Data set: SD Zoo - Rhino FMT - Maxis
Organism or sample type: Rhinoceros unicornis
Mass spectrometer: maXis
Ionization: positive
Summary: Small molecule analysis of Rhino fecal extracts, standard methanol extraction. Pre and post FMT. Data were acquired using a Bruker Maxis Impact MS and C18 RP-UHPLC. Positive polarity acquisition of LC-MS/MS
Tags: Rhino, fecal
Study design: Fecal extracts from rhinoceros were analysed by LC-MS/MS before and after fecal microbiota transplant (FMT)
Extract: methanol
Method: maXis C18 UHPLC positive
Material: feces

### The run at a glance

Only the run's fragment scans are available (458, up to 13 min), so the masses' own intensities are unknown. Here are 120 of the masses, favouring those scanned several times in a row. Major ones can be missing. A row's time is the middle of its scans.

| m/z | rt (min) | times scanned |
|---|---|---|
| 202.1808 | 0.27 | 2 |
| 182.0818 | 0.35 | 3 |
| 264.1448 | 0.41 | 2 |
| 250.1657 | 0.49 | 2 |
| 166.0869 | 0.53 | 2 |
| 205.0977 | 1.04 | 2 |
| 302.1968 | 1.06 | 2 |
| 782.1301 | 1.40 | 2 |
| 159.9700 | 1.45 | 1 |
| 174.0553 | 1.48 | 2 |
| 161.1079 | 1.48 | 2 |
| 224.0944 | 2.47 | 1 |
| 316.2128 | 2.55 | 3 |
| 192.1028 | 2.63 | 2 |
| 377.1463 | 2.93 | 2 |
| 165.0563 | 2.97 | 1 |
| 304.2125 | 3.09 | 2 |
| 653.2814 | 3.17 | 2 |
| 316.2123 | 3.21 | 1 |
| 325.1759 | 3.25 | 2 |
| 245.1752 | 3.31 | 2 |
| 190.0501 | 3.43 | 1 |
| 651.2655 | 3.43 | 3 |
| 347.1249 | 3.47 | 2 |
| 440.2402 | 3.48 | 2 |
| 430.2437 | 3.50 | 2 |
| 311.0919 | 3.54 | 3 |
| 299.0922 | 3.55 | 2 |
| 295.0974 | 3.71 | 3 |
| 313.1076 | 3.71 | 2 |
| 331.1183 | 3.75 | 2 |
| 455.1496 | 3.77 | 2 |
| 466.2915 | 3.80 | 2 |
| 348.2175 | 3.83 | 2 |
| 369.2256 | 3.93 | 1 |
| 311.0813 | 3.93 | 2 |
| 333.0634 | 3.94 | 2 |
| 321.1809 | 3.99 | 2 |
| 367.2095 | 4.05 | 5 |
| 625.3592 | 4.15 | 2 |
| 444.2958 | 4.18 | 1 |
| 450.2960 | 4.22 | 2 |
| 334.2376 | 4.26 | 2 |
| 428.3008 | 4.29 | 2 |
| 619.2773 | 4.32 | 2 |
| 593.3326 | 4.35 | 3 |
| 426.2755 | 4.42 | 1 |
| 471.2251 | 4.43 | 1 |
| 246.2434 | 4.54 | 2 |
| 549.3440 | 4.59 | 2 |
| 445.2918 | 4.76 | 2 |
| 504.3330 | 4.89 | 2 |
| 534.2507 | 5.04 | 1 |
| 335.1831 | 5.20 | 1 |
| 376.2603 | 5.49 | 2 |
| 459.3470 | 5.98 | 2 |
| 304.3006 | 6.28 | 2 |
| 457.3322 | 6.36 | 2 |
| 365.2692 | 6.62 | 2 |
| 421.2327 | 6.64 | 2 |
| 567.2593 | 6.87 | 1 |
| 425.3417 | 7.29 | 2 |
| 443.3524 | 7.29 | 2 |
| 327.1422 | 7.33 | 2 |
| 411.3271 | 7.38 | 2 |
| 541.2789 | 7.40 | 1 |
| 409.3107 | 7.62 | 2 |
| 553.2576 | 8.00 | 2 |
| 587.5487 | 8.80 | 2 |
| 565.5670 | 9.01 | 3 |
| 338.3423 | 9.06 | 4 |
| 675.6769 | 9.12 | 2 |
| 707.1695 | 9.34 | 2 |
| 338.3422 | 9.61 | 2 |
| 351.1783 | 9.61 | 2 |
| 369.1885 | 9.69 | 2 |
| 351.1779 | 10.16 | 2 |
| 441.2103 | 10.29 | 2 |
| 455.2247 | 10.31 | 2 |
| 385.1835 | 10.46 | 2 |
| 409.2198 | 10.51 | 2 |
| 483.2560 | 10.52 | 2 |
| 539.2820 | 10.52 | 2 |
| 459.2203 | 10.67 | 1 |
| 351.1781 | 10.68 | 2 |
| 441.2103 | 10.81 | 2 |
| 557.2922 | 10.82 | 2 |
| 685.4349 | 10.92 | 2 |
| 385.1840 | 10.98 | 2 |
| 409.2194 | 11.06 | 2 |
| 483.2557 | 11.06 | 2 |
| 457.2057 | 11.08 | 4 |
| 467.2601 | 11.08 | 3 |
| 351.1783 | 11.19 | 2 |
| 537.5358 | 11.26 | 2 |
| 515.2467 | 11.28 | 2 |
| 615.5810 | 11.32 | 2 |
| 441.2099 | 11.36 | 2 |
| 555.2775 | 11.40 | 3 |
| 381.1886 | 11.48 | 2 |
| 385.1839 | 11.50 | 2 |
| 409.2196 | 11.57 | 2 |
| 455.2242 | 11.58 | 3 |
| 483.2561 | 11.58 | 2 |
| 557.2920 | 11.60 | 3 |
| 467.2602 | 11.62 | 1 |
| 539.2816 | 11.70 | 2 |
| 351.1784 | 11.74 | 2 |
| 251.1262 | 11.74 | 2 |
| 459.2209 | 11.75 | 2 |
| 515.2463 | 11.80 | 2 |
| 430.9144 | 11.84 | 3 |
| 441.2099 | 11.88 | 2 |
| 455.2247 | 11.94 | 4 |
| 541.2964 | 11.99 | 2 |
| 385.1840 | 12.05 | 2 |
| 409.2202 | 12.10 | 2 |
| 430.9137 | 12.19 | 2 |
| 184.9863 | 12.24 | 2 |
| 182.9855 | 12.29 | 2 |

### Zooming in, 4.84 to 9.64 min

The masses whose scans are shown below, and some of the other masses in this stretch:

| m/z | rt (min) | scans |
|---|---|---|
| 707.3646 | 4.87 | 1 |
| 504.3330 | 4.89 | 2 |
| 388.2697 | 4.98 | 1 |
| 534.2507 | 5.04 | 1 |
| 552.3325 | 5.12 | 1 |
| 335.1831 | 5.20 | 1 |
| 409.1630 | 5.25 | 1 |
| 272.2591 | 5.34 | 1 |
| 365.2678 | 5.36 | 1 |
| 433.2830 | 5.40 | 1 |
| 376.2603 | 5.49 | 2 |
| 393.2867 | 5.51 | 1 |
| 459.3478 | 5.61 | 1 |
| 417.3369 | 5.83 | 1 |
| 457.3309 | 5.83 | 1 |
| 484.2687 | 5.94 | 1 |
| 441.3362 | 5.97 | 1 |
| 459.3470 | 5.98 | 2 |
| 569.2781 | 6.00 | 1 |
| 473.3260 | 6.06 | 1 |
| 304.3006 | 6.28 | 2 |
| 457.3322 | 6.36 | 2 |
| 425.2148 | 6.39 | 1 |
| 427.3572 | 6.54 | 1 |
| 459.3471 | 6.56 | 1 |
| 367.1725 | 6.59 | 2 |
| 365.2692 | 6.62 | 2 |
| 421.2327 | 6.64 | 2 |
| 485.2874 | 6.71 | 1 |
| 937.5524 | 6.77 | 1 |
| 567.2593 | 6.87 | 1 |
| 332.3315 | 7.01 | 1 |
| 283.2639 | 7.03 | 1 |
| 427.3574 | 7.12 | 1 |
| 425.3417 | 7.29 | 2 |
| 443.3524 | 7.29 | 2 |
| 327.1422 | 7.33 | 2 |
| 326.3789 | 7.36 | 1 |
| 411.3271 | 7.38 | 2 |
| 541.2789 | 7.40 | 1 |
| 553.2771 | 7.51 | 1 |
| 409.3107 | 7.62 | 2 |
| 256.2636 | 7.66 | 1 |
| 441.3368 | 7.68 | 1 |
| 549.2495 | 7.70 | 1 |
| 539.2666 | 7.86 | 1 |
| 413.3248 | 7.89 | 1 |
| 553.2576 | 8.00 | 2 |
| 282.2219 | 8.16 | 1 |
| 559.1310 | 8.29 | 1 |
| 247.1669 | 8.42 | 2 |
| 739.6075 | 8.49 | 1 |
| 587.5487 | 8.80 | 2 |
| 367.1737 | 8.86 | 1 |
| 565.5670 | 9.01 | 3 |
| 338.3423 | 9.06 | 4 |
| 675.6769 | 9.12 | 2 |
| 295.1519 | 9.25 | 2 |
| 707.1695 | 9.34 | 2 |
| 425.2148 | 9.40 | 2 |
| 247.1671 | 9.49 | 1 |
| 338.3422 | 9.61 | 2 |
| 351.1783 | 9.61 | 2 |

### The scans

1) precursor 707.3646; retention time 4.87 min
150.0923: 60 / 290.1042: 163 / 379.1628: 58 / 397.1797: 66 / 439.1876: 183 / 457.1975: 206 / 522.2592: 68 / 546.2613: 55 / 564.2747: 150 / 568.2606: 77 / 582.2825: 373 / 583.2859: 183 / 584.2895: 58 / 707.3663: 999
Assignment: Formula candidates: C38H51N4O9+ 0.14. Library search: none.

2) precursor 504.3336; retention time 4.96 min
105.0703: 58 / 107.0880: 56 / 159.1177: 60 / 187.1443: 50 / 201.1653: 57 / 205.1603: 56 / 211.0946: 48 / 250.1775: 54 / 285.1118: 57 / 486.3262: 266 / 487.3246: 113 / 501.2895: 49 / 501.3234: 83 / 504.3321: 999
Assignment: Ion formula probably C29H46NO6+. Estimated probability 0.53.
Peaks:
504.3321 precursor
486.3262 C29H44NO5+ (H2O lost)
205.1603 C14H21O+
201.1653 C15H21+
159.1177 C12H15+
105.0703 C8H9+

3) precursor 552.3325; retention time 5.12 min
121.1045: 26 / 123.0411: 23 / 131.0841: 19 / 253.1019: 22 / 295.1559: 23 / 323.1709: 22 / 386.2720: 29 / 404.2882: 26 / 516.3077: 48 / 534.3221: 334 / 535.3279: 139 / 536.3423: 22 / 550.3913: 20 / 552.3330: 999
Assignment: Ion formula probably C33H46NO6+. Estimated probability 0.82.
Peaks:
552.3330 precursor
534.3221 C33H44NO5+ (H2O lost)
386.2720 C24H36NO3+ (C9H10O3 lost)
295.1559 C16H23O5+
253.1019 C20H13+

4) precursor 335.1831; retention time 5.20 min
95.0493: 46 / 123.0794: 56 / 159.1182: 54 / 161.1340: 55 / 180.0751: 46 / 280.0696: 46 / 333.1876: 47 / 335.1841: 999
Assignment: [M+Na]+ of C17H28O5; best candidate, uncertain: Arteether, CCOC1OC2OC3(C)CCC4C(C)CCC(C1C)C24OO3. Estimated probability 0.64.
Peaks:
335.1841 precursor
161.1340 C12H17+ (C5H11NaO5 lost)
159.1182 C12H15+
123.0794 C6H12NaO+
95.0493 C6H7O+
Chance of each structure for C17H28O5 [M+Na]+:
0.64 Arteether, CCOC1OC2OC3(C)CCC4C(C)CCC(C1C)C24OO3
0.36 not listed

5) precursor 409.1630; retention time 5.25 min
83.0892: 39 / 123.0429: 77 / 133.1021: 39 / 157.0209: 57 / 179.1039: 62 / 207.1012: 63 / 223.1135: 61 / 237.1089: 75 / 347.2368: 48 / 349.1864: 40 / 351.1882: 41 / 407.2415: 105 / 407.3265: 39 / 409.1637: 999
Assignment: Ion formula probably C22H26NaO6+. A better scan would help confirm this. Estimated probability 0.69.
Peaks:
409.1637 precursor
223.1135 C16H15O+ (C6H11NaO5 lost)
179.1039 C9H16NaO2+
133.1021 C10H13+

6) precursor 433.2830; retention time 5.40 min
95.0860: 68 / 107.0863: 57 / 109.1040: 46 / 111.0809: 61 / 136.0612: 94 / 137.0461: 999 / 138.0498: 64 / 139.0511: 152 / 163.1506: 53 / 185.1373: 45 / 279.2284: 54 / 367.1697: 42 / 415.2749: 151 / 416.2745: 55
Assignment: Ion formula probably C23H37N4O4+. Estimated probability 0.61.
Peaks:
415.2749 C23H35N4O3+ (H2O lost)
279.2284 C13H31N2O4+ (C10H6N2 lost)
163.1506 C12H19+
137.0461 C5H5N4O+
136.0612 C4H10NO4+
111.0809 C7H11O+
107.0863 C8H11+
95.0860 C7H11+

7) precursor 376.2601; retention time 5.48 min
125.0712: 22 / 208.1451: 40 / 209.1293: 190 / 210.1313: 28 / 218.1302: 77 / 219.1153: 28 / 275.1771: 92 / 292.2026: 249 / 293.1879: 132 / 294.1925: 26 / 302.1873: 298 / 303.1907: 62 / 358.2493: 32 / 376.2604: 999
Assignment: Likely CC(C)(C)C(=O)Nc1cc(NC(=O)C(C)(C)C)cc(NC(=O)C(C)(C)C)c1 (C21H33N3O3, [M+H]+). Estimated probability 0.71. Likely class: Benzene and substituted derivatives.
Peaks:
376.2604 precursor
358.2493 C21H32N3O2+ (H2O lost)
302.1873 C17H24N3O2+ (C4H10O lost)
293.1879 C16H25N2O3+ (C5H9N lost)
292.2026 C16H26N3O2+ from *Nc1cc(NC(=O)C(C)(C)C)cc(NC(=O)C(C)(C)C)c1
275.1771 C16H23N2O2+ from *c1cc(NC(=O)C(C)(C)C)cc(NC(=O)C(C)(C)C)c1
219.1153 C12H15N2O2+ (C9H19NO lost)
218.1302 C12H16N3O+ (C9H18O2 lost)
209.1293 C11H17N2O2+ (C10H17NO lost)
208.1451 C11H18N3O+ (C10H16O2 lost)
125.0712 C6H9N2O+
Chance of each structure for C21H33N3O3 [M+H]+:
0.71 CC(C)(C)C(=O)Nc1cc(NC(=O)C(C)(C)C)cc(NC(=O)C(C)(C)C)c1
0.29 not listed

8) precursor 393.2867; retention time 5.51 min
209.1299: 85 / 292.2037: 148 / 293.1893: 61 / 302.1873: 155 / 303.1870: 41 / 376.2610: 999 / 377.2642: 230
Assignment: Appears at about the same time as scan 7, and together they fit one molecule, C21H33N3O3, as [M+H]+ there and [M+NH4]+ here. [M+NH4]+ of C21H33N3O3; best candidate, uncertain: CC(C)(C)C(=O)Nc1cc(NC(=O)C(C)(C)C)cc(NC(=O)C(C)(C)C)c1. Estimated probability 0.67.
Peaks:
376.2610 C21H34N3O3+ (NH3 lost)
293.1893 C16H25N2O3+ (C5H12N2 lost)
292.2037 C16H26N3O2+ (C5H11NO lost)
209.1299 C11H17N2O2+ (C10H20N2O lost)
Chance of each structure for C21H33N3O3 [M+NH4]+:
0.67 CC(C)(C)C(=O)Nc1cc(NC(=O)C(C)(C)C)cc(NC(=O)C(C)(C)C)c1
0.05 N-[3,5-bis(2-methylbutanoylamino)phenyl]-2-methylbutanamide, CCC(C)C(=O)Nc1cc(NC(=O)C(C)CC)cc(NC(=O)C(C)CC)c1
0.28 not listed

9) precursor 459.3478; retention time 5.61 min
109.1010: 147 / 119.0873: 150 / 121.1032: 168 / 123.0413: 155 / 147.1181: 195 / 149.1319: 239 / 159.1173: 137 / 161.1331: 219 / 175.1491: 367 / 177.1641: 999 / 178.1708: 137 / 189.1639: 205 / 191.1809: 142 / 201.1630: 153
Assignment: C29H47O4+; most likely C29H46O4 as [M+H]+. No structure assigned. A better scan would help confirm this. Estimated probability 0.89.
Peaks:
201.1630 C15H21+
191.1809 C14H23+
189.1639 C14H21+
177.1641 C13H21+
175.1491 C13H19+
161.1331 C12H17+
159.1173 C12H15+
149.1319 C11H17+
147.1181 C11H15+
121.1032 C9H13+
119.0873 C9H11+
109.1010 C8H13+

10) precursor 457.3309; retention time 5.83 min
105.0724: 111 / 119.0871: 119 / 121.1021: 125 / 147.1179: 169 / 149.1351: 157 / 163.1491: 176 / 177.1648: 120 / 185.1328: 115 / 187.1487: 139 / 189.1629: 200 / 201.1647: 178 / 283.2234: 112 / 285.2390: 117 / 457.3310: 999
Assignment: Composition C29H45O4+; not identified further. Estimated probability 1.00.
Peaks:
457.3310 precursor
201.1647 C15H21+
187.1487 C14H19+
185.1328 C14H17+
177.1648 C13H21+
163.1491 C12H19+
149.1351 C11H17+
147.1179 C11H15+
121.1021 C9H13+
119.0871 C9H11+

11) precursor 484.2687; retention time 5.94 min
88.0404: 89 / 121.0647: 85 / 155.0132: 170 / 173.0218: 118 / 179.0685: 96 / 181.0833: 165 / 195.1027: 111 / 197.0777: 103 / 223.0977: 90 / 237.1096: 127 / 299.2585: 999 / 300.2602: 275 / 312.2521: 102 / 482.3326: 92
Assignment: A weak lead: LPS 15:0, C21H42NO9P, [M+H]+. Estimated probability 0.63.
Peaks:
312.2521 C18H34NO3+ (C3H9O6P lost)
299.2585 C18H35O3+ (C3H8NO6P lost)
223.0977 C12H15O4+
195.1027 C11H15O3+
173.0218 C3H10O6P+
121.0647 C8H9O+
88.0404 C3H6NO2+

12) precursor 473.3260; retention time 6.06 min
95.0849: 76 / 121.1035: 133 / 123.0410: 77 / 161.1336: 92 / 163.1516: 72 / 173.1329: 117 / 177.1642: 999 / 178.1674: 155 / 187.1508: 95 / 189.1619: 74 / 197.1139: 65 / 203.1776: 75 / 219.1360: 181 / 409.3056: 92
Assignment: Small ions: 121.1035 C9H13+. No formula scored well. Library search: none.

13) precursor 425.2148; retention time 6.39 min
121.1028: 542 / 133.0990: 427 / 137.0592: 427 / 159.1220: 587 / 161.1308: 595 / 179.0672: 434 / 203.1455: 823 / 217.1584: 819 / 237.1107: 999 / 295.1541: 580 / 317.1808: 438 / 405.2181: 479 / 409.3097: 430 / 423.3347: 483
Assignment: Ion formula probably C20H34NaO8+. A better scan would help confirm this. Estimated probability 0.77.
Peaks:
203.1455 C14H19O+
121.1028 C9H13+

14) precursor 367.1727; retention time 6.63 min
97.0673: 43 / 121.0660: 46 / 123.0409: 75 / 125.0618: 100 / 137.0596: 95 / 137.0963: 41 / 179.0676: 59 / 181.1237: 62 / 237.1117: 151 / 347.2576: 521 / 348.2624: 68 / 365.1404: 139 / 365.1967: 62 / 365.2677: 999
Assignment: Ion formula probably C17H28NaO7+. The call may need more than this one scan. Some main peaks are unassigned, so the spectrum may be mixed.

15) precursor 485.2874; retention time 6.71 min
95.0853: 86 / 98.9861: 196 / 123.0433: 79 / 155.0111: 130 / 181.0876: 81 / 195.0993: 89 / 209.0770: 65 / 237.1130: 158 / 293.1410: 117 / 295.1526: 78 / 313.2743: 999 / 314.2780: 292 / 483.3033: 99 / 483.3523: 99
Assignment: Likely the lipid LPG 16:0 (C22H45O9P, [M+H]+). Estimated probability 0.71.
Peaks:
313.2743 C19H37O3+ (C3H9O6P lost)
181.0876 C10H13O3+
155.0111 C3H8O5P+
98.9861 H4O4P+
95.0853 C7H11+

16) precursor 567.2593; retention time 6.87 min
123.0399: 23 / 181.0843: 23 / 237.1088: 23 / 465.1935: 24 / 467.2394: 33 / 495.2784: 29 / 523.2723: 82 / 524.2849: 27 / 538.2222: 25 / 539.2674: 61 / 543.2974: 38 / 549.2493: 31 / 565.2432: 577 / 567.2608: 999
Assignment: Neutral losses: CO to 539.2674, CO2 to 523.2723. Formula candidates: C27H39N2O11+ 0.11. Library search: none.

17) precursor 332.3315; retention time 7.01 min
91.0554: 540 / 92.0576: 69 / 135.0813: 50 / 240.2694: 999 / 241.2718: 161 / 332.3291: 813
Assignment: Formula candidates: C23H42N+ 0.75. If C23H42N+: peaks explained: 240.2694 C16H34N+, 91.0554 C7H7+. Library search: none.

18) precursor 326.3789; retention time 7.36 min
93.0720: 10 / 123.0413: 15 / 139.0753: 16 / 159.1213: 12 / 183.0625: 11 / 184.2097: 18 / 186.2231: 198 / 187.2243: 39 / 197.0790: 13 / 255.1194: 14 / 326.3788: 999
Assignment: Composition C22H48N+; not identified further. A better scan would help confirm this. Estimated probability 0.98.
Peaks:
326.3788 precursor
186.2231 C12H28N+ (C10H20 lost)

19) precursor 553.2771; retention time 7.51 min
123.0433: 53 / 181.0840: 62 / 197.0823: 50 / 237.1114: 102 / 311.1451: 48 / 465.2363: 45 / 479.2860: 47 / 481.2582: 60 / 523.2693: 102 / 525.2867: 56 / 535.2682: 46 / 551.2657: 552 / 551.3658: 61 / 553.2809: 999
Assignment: Ion formula probably C30H42NaO8+. A better scan would help confirm this.

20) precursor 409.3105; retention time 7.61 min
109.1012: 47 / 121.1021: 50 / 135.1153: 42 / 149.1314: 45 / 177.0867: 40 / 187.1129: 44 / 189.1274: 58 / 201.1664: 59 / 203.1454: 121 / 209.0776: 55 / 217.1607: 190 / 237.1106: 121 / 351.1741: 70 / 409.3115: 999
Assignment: Ion formula probably C28H41O2+. Estimated probability 0.53.
Peaks:
409.3115 precursor
217.1607 C15H21O+ (C13H20O lost)
203.1454 C14H19O+
201.1664 C15H21+
189.1274 C13H17O+
187.1129 C13H15O+
121.1021 C9H13+
109.1012 C8H13+
Chance of each structure for C28H40O2 [M+H]+:
0.39 CC1CC(=O)CC2(C)C1CCC1(C)C2CC=C2C3=C(CCC(C)(C)C3=O)CCC21C
0.61 not listed

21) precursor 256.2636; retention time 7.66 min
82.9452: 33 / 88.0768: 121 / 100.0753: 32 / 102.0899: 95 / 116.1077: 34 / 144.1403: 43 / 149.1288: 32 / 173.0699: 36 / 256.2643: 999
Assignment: [M+H]+ of C16H33NO; probably Palmitamide, CCCCCCCCCCCCCCCC(N)=O or a near isomer. Estimated probability 0.72. Likely class: Fatty Acyls.
Peaks:
256.2643 precursor
144.1403 C8H18NO+ (C8H16 lost)
116.1077 C6H14NO+ (C10H20 lost)
100.0753 C5H10NO+ (C11H24 lost)
88.0768 C4H10NO+ (C12H24 lost)

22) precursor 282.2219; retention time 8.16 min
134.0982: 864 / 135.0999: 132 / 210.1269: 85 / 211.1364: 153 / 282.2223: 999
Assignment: [M+H]+ of C20H27N; best candidate, uncertain: N-phenyl-4-(2,4,4-trimethylpentan-2-yl)aniline, CC(C)(C)CC(C)(C)c1ccc(Nc2ccccc2)cc1. Estimated probability 0.58. Likely class: Benzene and substituted derivatives.
Peaks:
282.2223 precursor
210.1269 C15H16N+ (C5H12 lost)
134.0982 C9H12N+ (C11H16 lost)
Chance of each structure for C20H27N [M+H]+:
0.58 N-phenyl-4-(2,4,4-trimethylpentan-2-yl)aniline, CC(C)(C)CC(C)(C)c1ccc(Nc2ccccc2)cc1
0.10 DBDPA, CC(C)(C)c1ccc(Nc2ccc(C(C)(C)C)cc2)cc1
0.06 4-(2-methylheptan-2-yl)-N-phenylaniline, CCCCCC(C)(C)c1ccc(Nc2ccccc2)cc1
0.26 not listed

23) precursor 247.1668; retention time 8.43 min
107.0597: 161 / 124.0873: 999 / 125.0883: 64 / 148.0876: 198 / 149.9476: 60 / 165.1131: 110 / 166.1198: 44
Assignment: Ion formula probably C12H19N6+. Estimated probability 0.74.
Peaks:
165.1131 C8H13N4+ (C4H6N2 lost)
148.0876 C8H10N3+ (C4H9N3 lost)
124.0873 C6H10N3+ (C6H9N3 lost)
107.0597 C6H7N2+ (C6H12N4 lost)

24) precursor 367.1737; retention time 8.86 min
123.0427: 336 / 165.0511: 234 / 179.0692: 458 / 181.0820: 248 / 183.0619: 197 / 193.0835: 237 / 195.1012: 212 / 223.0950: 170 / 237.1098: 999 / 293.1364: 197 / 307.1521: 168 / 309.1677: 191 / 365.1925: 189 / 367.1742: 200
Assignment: Ion formula probably C17H28NaO7+. The call may need more than this one scan. Estimated probability 0.69.
Peaks:
367.1742 precursor
309.1677 C15H26NaO5+ (C2H2O2 lost)
307.1521 C15H24NaO5+ (C2H4O2 lost)
293.1364 C14H22NaO5+ (C3H6O2 lost)
223.0950 C10H16NaO4+ (C7H12O3 lost)
193.0835 C9H14NaO3+ (C8H14O4 lost)
179.0692 C8H12NaO3+ (C9H16O4 lost)

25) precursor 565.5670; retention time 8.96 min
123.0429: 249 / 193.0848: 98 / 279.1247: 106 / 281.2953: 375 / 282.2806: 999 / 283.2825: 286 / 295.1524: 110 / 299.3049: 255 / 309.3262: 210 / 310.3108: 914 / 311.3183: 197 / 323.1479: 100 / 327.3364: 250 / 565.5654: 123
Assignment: C36H73N2O2+; most likely C36H72N2O2 as [M+H]+. No structure assigned. A better scan would help confirm this. Estimated probability 0.73.
Peaks:
565.5654 precursor
327.3364 C20H43N2O+
310.3108 C20H40NO+
309.3262 C20H41N2+
299.3049 C18H39N2O+
282.2806 C18H36NO+
281.2953 C18H37N2+
Chance of each structure for C36H72N2O2 [M+H]+:
0.23 N-[2-(hexadecanoylamino)ethyl]octadecanamide, CCCCCCCCCCCCCCCCCC(=O)NCCNC(=O)CCCCCCCCCCCCCCC
0.12 N-[4-(hexadecanoylamino)butyl]hexadecanamide, CCCCCCCCCCCCCCCC(=O)NCCCCNC(=O)CCCCCCCCCCCCCCC
0.65 not listed

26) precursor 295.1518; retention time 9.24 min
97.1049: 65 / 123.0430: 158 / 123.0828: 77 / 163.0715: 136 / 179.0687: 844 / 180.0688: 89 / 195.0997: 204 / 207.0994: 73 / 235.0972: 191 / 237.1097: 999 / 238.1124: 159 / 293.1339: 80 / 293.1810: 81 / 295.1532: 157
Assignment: Ion formula probably C14H24NaO5+. Estimated probability 0.80.
Peaks:
295.1532 precursor
235.0972 C11H16NaO4+ (C3H8O lost)
207.0994 C10H16NaO3+ (C4H8O2 lost)
195.0997 C9H16NaO3+ (C5H8O2 lost)
179.0687 C8H12NaO3+ (C6H12O2 lost)
123.0828 C8H11O+ (C6H13NaO4 lost)
Chance of each structure for C14H24O5 [M+Na]+:
0.16 1,2-bis[(4S)-2,2-dimethyl-1,3-dioxolan-4-yl]but-3-en-2-ol, C=CC(O)(CC1COC(C)(C)O1)C1COC(C)(C)O1
0.84 not listed

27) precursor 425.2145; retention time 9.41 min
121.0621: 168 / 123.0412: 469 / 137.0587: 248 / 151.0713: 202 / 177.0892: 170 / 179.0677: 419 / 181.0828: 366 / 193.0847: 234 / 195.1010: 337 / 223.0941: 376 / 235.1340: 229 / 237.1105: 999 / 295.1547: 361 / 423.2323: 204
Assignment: C20H34NaO8+; most likely C20H34O8 as [M+Na]+. No structure assigned. Estimated probability 0.90.
Peaks:
223.0941 C10H16NaO4+
193.0847 C9H14NaO3+
181.0828 C8H14NaO3+
179.0677 C8H12NaO3+
177.0892 C9H14NaO2+
137.0587 C6H10NaO2+
121.0621 C6H10NaO+

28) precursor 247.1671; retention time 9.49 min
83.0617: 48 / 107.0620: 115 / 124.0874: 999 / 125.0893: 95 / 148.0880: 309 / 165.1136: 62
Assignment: Ion formula probably C12H19N6+. Estimated probability 0.74.
Peaks:
165.1136 C8H13N4+ (C4H6N2 lost)
148.0880 C8H10N3+ (C4H9N3 lost)
124.0874 C6H10N3+ (C6H9N3 lost)
107.0620 C6H7N2+ (C6H12N4 lost)
83.0617 C4H7N2+ (C8H12N4 lost)

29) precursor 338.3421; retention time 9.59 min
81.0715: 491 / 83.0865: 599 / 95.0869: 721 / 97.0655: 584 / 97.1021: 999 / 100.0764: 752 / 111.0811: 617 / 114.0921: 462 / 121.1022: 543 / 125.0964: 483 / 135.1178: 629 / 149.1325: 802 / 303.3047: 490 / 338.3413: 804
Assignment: C22H44NO+; most likely C22H43NO as [M+H]+. No structure assigned. Estimated probability 0.95.
Peaks:
338.3413 precursor
303.3047 C22H39+ (H2O + NH3 lost)
149.1325 C11H17+
135.1178 C10H15+
125.0964 C8H13O+
121.1022 C9H13+
114.0921 C6H12NO+
111.0811 C7H11O+
100.0764 C5H10NO+
97.1021 C7H13+
97.0655 C6H9O+
95.0869 C7H11+
83.0865 C6H11+
81.0715 C6H9+

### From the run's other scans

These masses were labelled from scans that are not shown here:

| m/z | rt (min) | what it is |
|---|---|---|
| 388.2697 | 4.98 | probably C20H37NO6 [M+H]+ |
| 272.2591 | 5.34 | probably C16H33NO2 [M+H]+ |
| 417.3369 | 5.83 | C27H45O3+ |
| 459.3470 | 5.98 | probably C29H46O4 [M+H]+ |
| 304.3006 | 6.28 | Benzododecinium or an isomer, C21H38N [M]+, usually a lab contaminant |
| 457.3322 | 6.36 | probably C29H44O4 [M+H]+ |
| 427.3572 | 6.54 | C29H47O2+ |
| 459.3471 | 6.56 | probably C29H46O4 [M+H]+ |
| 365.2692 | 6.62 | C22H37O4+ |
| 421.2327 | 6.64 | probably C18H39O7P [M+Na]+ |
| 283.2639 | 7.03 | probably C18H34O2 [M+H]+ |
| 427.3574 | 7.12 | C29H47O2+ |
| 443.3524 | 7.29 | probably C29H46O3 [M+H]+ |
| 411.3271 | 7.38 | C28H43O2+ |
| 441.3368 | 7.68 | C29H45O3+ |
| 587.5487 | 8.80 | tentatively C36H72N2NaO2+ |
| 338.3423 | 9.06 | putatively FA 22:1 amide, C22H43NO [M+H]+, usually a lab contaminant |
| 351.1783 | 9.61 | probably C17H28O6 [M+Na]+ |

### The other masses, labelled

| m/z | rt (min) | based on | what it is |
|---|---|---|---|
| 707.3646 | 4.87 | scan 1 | no label |
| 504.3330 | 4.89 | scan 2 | tentatively C29H46NO6+ |
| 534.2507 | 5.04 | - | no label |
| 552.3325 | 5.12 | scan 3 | tentatively C33H46NO6+ |
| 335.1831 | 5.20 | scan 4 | tentatively Arteether, C17H28O5 [M+Na]+ |
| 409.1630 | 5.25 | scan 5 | tentatively C22H26NaO6+ |
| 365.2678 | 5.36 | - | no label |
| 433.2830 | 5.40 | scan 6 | tentatively C23H37N4O4+ |
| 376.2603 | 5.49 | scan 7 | likely CC(C)(C)C(=O)Nc1cc(NC(=O)C(C)(C)C)cc(NC(=O)C(C)(C)C)c1, C21H33N3O3 [M+H]+, usually a lab contaminant |
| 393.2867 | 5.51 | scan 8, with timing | probably [M+NH4]+ of the molecule that gives 376.2603 (C21H33N3O3), usually a lab contaminant |
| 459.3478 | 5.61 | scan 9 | probably C29H46O4 [M+H]+ |
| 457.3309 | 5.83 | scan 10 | C29H45O4+ |
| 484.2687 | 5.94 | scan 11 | tentatively LPS 15:0, C21H42NO9P [M+H]+ |
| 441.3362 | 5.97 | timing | probably [M+H-H2O]+ of the molecule that gives 459.3470 (C29H46O4) |
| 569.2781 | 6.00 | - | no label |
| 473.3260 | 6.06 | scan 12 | no label |
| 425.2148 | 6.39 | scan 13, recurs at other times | tentatively C20H34NaO8+ (perhaps background, or a peak's tail) |
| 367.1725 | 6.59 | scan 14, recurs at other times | tentatively C17H28NaO7+ (the spectrum may be mixed) (perhaps background, or a peak's tail) |
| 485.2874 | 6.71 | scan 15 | likely LPG 16:0, C22H45O9P [M+H]+ |
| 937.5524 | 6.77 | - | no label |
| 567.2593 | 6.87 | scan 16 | no label |
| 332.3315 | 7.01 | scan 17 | no label |
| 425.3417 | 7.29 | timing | probably [M+H-H2O]+ of the molecule that gives 443.3524 (C29H46O3) |
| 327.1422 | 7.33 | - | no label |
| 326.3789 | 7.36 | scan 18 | probably C22H48N+ |
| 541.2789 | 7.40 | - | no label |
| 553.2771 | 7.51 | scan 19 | tentatively C30H42NaO8+ |
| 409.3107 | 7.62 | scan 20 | tentatively C28H41O2+ |
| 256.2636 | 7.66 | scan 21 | likely Palmitamide or an isomer, C16H33NO [M+H]+, usually a lab contaminant |
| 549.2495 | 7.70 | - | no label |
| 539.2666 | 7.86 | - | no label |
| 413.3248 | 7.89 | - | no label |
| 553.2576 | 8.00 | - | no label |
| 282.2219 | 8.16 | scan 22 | tentatively N-phenyl-4-(2,4,4-trimethylpentan-2-yl)aniline, C20H27N [M+H]+, usually a lab contaminant |
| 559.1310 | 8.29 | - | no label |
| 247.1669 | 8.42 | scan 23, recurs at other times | tentatively C12H19N6+ (perhaps background, or a peak's tail) |
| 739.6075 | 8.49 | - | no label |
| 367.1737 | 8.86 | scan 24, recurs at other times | tentatively C17H28NaO7+ (perhaps background, or a peak's tail) |
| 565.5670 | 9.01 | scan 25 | probably C36H72N2O2 [M+H]+ |
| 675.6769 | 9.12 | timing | probably [2M+H]+ of the molecule that gives 338.3423 (putatively FA 22:1 amide), usually a lab contaminant |
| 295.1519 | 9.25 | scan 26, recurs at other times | tentatively C14H24NaO5+ (perhaps background, or a peak's tail) |
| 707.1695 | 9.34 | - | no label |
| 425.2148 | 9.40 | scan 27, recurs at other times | probably C20H34O8 [M+Na]+ (perhaps background, or a peak's tail) |
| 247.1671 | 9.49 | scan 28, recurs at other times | tentatively C12H19N6+ (perhaps background, or a peak's tail) |
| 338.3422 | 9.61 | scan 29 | probably C22H43NO [M+H]+ |

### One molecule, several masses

- At 5.49 min, 2 masses probably come from one molecule, likely CC(C)(C)C(=O)Nc1cc(NC(=O)C(C)(C)C)cc(NC(=O)C(C)(C)C)c1 (C21H33N3O3), usually a lab contaminant: 376.2603 [M+H]+ and 393.2867 [M+NH4]+.
- At 5.98 min, 2 masses probably come from one molecule, C29H46O4: 459.3470 [M+H]+ and 441.3362 [M+H-H2O]+.
- At 7.29 min, 2 masses probably come from one molecule, C29H46O3: 443.3524 [M+H]+ and 425.3417 [M+H-H2O]+.
- At 9.06 min, 2 masses probably come from one molecule, putatively FA 22:1 amide (C22H43NO), usually a lab contaminant: 338.3423 [M+H]+ and 675.6769 [2M+H]+.